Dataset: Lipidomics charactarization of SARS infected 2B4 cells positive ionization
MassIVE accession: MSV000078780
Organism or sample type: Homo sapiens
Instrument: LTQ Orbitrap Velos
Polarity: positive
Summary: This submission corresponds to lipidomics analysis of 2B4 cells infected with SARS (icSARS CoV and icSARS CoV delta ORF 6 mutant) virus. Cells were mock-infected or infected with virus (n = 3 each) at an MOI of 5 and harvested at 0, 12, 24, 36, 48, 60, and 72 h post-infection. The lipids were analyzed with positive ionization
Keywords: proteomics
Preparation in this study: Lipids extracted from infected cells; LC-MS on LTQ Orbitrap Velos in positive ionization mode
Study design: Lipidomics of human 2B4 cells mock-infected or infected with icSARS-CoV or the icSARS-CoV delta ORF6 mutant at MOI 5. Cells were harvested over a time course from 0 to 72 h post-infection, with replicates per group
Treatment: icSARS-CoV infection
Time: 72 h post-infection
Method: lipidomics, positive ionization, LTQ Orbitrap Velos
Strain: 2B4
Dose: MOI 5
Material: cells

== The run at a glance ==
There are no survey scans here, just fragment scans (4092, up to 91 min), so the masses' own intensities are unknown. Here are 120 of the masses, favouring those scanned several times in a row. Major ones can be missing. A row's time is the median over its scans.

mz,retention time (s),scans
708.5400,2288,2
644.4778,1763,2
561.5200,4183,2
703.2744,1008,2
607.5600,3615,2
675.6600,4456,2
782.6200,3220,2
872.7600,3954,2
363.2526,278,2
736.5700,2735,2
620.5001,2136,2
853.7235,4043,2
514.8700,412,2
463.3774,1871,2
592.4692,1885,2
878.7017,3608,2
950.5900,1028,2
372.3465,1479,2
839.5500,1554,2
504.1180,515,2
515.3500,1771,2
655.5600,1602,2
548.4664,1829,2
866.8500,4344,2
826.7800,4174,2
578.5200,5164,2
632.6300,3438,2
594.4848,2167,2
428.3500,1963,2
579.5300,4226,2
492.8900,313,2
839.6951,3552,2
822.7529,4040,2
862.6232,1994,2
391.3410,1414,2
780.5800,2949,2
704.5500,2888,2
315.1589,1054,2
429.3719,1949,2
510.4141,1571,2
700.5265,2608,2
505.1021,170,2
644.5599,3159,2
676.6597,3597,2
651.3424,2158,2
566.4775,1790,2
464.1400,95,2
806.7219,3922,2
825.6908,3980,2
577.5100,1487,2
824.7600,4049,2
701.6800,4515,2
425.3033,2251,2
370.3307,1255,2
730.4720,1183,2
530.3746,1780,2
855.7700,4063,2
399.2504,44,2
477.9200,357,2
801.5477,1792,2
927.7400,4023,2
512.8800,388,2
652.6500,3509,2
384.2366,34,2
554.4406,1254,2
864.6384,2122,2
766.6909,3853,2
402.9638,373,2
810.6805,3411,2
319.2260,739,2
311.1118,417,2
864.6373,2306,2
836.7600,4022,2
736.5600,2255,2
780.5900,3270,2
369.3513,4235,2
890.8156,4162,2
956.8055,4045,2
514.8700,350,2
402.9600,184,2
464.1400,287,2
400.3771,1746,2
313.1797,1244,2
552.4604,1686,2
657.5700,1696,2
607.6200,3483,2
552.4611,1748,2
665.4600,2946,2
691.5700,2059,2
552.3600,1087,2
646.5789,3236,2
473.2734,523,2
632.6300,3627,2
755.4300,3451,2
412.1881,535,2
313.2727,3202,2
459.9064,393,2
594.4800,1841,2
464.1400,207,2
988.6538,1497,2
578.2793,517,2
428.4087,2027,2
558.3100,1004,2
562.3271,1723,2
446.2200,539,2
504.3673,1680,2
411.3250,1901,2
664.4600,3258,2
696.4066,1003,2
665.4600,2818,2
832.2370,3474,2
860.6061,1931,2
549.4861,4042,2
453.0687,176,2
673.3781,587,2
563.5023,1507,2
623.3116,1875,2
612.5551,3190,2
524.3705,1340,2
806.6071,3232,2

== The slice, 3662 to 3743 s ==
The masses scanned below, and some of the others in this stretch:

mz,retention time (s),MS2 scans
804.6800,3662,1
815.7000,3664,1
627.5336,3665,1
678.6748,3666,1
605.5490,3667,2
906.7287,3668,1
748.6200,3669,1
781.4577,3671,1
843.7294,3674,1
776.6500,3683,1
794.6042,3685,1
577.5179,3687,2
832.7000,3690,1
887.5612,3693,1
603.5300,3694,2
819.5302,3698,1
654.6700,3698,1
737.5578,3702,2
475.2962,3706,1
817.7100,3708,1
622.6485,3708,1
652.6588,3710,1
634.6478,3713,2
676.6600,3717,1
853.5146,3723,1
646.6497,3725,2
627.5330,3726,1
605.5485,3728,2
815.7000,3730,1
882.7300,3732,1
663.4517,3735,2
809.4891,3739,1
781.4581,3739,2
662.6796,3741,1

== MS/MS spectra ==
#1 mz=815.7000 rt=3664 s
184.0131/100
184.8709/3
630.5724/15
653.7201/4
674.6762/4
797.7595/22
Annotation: Likely the lipid SM 42:1;O2 (C47H95N2O6P, [M+H]+). This scan alone may not settle the call. Estimated probability 0.76.

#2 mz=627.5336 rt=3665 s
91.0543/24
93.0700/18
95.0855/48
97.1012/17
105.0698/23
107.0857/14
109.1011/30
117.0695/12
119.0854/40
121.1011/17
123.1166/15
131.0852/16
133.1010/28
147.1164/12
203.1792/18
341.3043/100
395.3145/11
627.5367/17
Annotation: Likely formula C41H72O5 ([M+H-H2O]+, ion C41H71O4+). Estimated probability 0.95. Likely class: Glycerolipids.

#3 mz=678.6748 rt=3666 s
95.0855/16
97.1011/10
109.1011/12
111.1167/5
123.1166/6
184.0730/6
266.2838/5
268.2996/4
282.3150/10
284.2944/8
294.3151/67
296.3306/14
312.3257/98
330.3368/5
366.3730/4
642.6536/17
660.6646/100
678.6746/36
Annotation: Mass differences fit H2O to 660.6646, 2 H2O to 642.6536. Peaks explained: 660.6646 C44H86NO2+, 312.3257 C20H42NO+. A weak lead: Cer 44:1;O2, C44H87NO3, [M+H]+. Estimated probability 0.64.

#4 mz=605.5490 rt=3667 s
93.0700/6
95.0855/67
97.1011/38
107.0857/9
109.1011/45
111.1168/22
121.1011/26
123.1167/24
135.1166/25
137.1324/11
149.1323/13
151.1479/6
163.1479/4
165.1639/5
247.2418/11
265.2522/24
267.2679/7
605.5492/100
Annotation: Likely formula C39H74O5 ([M+H-H2O]+, ion C39H73O4+). Estimated probability 0.95. Likely class: Glycerolipids.

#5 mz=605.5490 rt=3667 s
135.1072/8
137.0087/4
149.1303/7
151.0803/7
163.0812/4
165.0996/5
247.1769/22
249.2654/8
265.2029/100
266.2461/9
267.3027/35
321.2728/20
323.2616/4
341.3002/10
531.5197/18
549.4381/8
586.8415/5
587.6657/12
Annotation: Tentative composition C39H73O4+.

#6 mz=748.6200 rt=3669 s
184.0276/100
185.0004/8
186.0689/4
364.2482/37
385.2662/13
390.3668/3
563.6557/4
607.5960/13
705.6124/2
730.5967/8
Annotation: A weak lead: PE O-37:0, C42H86NO7P, [M+H]+. This spectrum alone may not be enough to confirm it. Estimated probability 0.52.

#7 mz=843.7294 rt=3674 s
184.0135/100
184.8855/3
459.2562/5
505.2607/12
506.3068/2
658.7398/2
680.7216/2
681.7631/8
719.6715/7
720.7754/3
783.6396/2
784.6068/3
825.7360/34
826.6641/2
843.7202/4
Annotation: A weak lead: SM 44:1;O2, C49H99N2O6P, [M+H]+. This scan alone may not settle the call. Estimated probability 0.67.

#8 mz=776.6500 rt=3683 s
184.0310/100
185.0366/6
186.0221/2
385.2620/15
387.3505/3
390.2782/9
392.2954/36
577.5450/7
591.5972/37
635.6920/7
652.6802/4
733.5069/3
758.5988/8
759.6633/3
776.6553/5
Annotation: Tentative composition C44H91NO7P+. This scan alone may not settle the call.

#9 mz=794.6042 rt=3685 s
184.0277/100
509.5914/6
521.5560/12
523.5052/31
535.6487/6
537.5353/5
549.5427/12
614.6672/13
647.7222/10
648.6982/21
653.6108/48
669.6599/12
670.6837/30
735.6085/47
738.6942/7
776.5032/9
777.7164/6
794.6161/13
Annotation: A weak lead: PC 38:3, C46H86NO8P, [M+H-H2O]+.

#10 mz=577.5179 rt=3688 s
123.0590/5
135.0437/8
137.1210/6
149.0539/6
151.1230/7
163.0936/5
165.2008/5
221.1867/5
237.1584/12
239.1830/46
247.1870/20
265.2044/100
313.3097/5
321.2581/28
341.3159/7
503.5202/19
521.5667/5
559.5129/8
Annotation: Tentative composition C37H69O4+. Some main peaks are unassigned, so the spectrum may be mixed.

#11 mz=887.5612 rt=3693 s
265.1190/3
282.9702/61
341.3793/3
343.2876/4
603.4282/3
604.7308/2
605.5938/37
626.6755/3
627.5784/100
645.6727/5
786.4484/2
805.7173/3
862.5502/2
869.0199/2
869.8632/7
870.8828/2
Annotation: Tentative composition C47H84O13P+. This scan alone may not settle the call.

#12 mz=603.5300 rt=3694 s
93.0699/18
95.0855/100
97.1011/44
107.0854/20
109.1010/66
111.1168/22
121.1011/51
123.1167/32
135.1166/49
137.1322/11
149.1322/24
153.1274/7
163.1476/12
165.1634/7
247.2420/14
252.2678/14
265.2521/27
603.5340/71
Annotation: Likely formula C39H72O5 ([M+H-H2O]+, ion C39H71O4+). Estimated probability 0.96.

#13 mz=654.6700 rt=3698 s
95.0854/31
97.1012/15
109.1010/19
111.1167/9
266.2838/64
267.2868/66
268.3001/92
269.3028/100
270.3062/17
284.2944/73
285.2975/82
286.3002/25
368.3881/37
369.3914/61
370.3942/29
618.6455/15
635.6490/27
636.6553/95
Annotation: Small ions: 111.1167 C8H15+, 109.1010 C8H13+, 97.1012 C7H13+, 95.0854 C7H11+.

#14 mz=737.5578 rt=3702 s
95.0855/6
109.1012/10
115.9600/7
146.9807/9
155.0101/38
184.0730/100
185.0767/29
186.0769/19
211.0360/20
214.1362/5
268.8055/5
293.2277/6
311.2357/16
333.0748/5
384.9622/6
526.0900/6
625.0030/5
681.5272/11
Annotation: Likely the lipid SM 37:5;O2 (C42H77N2O6P, [M+H]+). Estimated probability 0.74.

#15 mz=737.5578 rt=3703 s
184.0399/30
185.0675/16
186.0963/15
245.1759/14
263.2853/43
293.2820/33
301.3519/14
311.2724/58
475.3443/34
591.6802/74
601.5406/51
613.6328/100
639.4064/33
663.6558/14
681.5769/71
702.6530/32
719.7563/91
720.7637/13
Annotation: Tentative composition C42H78N2O6P+. This scan alone may not settle the call.

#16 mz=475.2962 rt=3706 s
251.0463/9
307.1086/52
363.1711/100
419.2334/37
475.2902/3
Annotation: Peaks explained: 419.2334 C24H36O4P+, 363.1711 C20H28O4P+, 307.1086 C16H20O4P+. Likely formula C28H43O4P ([M+H]+, ion C28H44O4P+). Estimated probability 0.99. Likely class: Organic phosphoric acids and derivatives.
Candidates for C28H43O4P [M+H]+, with the chance of each: bis(2,4-ditert-butylphenyl) hydrogen phosphate, CC(C)(C)c1ccc(OP(=O)(O)Oc2ccc(C(C)(C)C)cc2C(C)(C)C)c(C(C)(C)C)c1, p=0.36 | something else, p=0.64

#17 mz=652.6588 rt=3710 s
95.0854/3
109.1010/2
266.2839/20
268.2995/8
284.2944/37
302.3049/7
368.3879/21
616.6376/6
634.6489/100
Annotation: Lipid Cer 42:0;O2 (C42H85NO3, [M+H]+), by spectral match.

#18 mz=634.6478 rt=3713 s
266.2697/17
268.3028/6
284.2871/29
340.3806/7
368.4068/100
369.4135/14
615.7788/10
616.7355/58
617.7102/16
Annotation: Comes out with scan 17, and together they fit one molecule, C42H85NO3, as [M+H]+ there and [M+H-H2O]+ here. The ion is then C42H84NO2+.

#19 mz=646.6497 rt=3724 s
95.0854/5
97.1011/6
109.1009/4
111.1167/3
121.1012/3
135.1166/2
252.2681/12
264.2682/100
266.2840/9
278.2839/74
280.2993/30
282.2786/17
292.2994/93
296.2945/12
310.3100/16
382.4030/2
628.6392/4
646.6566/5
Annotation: Fragments: 310.3100 C20H40NO+, 292.2994 C20H38N+, 282.2786 C18H36NO+, 280.2993 C19H38N+, 278.2839 C19H36N+, 264.2682 C18H34N+. Lipid: Cer 43:1;O2 (C43H85NO3, [M+H-H2O]+). Sum composition; the individual chains are not resolved.

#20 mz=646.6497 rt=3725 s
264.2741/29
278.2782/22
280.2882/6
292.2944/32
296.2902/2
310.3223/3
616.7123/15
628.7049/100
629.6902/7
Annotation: Tentative composition C43H84NO2+. This scan alone may not settle the call. Some main peaks are unassigned, so the spectrum may be mixed.

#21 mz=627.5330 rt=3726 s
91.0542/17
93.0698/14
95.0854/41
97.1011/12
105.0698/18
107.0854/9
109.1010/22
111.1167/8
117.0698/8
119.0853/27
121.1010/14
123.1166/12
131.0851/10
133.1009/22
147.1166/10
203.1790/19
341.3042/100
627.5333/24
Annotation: Likely formula C41H72O5 ([M+H-H2O]+, ion C41H71O4+). Estimated probability 0.95. Likely class: Glycerolipids.

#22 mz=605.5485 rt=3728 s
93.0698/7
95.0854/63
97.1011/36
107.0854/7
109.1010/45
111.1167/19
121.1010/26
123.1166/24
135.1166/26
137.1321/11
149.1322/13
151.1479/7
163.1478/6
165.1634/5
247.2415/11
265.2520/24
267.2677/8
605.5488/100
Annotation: Assigned ions: 265.2520 C18H33O+, 135.1166 C10H15+, 121.1010 C9H13+, 109.1010 C8H13+, 97.1011 C7H13+, 95.0854 C7H11+. Likely formula C39H74O5 ([M+H-H2O]+, ion C39H73O4+). Estimated probability 0.95. Likely class: Glycerolipids.

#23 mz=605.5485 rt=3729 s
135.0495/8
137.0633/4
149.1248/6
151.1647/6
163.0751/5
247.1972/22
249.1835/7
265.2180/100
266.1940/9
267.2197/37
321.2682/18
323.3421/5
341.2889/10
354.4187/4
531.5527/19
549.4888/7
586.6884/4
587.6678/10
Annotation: Ion formula C39H73O4+; adduct and structure open. This scan alone may not settle the call.

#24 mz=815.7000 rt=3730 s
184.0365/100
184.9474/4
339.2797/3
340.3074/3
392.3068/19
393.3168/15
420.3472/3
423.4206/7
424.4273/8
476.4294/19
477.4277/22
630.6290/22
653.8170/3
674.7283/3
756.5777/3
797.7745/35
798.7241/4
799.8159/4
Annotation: Tentative composition C47H96N2O6P+. This scan alone may not settle the call. Estimated probability 0.73.

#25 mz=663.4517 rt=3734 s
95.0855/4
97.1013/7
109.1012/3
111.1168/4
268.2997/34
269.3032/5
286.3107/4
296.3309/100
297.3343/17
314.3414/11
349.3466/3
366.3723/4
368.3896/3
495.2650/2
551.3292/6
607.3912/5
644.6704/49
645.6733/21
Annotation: Ion formula C42H64O4P+; adduct and structure open. This scan alone may not settle the call. Some main peaks are unassigned, so the spectrum may be mixed.

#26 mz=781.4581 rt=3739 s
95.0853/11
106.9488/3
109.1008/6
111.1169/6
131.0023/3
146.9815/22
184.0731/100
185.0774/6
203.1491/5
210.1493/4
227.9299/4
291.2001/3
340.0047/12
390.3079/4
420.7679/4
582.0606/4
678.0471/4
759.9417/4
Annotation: Small ions: 111.1169 C8H15+, 109.1008 C8H13+, 95.0853 C7H11+.

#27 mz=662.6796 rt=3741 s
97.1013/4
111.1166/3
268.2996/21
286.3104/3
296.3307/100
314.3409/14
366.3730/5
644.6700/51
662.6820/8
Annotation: Fragments: 644.6700 C44H86NO+, 366.3730 C24H48NO+, 314.3409 C20H44NO+, 296.3307 C20H42N+, 268.2996 C18H38N+. Ion formula C44H88NO2+; adduct and structure open. Estimated probability 0.98.

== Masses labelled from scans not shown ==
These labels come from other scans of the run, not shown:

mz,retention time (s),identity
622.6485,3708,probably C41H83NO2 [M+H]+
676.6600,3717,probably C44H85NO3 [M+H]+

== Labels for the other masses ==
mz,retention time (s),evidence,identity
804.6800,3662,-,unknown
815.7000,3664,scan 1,"likely SM 42:1;O2, C47H95N2O6P [M+H]+"
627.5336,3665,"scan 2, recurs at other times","probably C41H72O5 [M+H-H2O]+ (perhaps background, or a peak's tail)"
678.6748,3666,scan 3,"tentatively Cer 44:1;O2, C44H87NO3 [M+H]+"
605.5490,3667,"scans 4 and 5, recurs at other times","probably C39H74O5 [M+H-H2O]+ (perhaps background, or a peak's tail)"
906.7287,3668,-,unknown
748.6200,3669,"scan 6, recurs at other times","tentatively PE O-37:0, C42H86NO7P [M+H]+ (perhaps background, or a peak's tail)"
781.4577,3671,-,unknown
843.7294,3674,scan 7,"tentatively SM 44:1;O2, C49H99N2O6P [M+H]+"
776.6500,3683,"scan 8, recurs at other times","tentatively C44H91NO7P+ (perhaps background, or a peak's tail)"
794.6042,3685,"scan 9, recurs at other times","tentatively PC 38:3, C46H86NO8P [M+H-H2O]+ (perhaps background, or a peak's tail)"
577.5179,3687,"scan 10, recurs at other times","tentatively C37H69O4+ (the spectrum may be mixed) (perhaps background, or a peak's tail)"
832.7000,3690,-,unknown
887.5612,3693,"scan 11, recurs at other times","tentatively C47H84O13P+ (perhaps background, or a peak's tail)"
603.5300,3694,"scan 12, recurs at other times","probably C39H72O5 [M+H-H2O]+ (perhaps background, or a peak's tail)"
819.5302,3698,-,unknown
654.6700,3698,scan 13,unknown
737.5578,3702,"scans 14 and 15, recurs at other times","likely SM 37:5;O2, C42H77N2O6P [M+H]+ (perhaps background, or a peak's tail)"
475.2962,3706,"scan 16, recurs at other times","probably C28H43O4P [M+H]+ (perhaps background, or a peak's tail)"
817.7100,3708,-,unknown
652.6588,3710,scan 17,"putatively Cer 42:0;O2, C42H85NO3 [M+H]+"
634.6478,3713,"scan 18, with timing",probably [M+H-H2O]+ of the molecule that gives 652.6588 (putatively Cer 42:0;O2)
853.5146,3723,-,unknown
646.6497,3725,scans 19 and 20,"Cer 43:1;O2, C43H85NO3 [M+H-H2O]+"
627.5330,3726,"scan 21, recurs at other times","probably C41H72O5 [M+H-H2O]+ (perhaps background, or a peak's tail)"
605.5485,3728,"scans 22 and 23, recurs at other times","probably C39H74O5 [M+H-H2O]+ (perhaps background, or a peak's tail)"
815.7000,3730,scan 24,tentatively C47H96N2O6P+
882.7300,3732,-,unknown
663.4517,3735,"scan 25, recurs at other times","probably C42H64O4P+ (the spectrum may be mixed) (perhaps background, or a peak's tail)"
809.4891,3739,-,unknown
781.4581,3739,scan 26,unknown
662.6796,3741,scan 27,C44H88NO2+

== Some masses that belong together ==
- At 3710 s, 2 masses probably come from one molecule, putatively Cer 42:0;O2 (C42H85NO3): 652.6588 [M+H]+ and 634.6478 [M+H-H2O]+.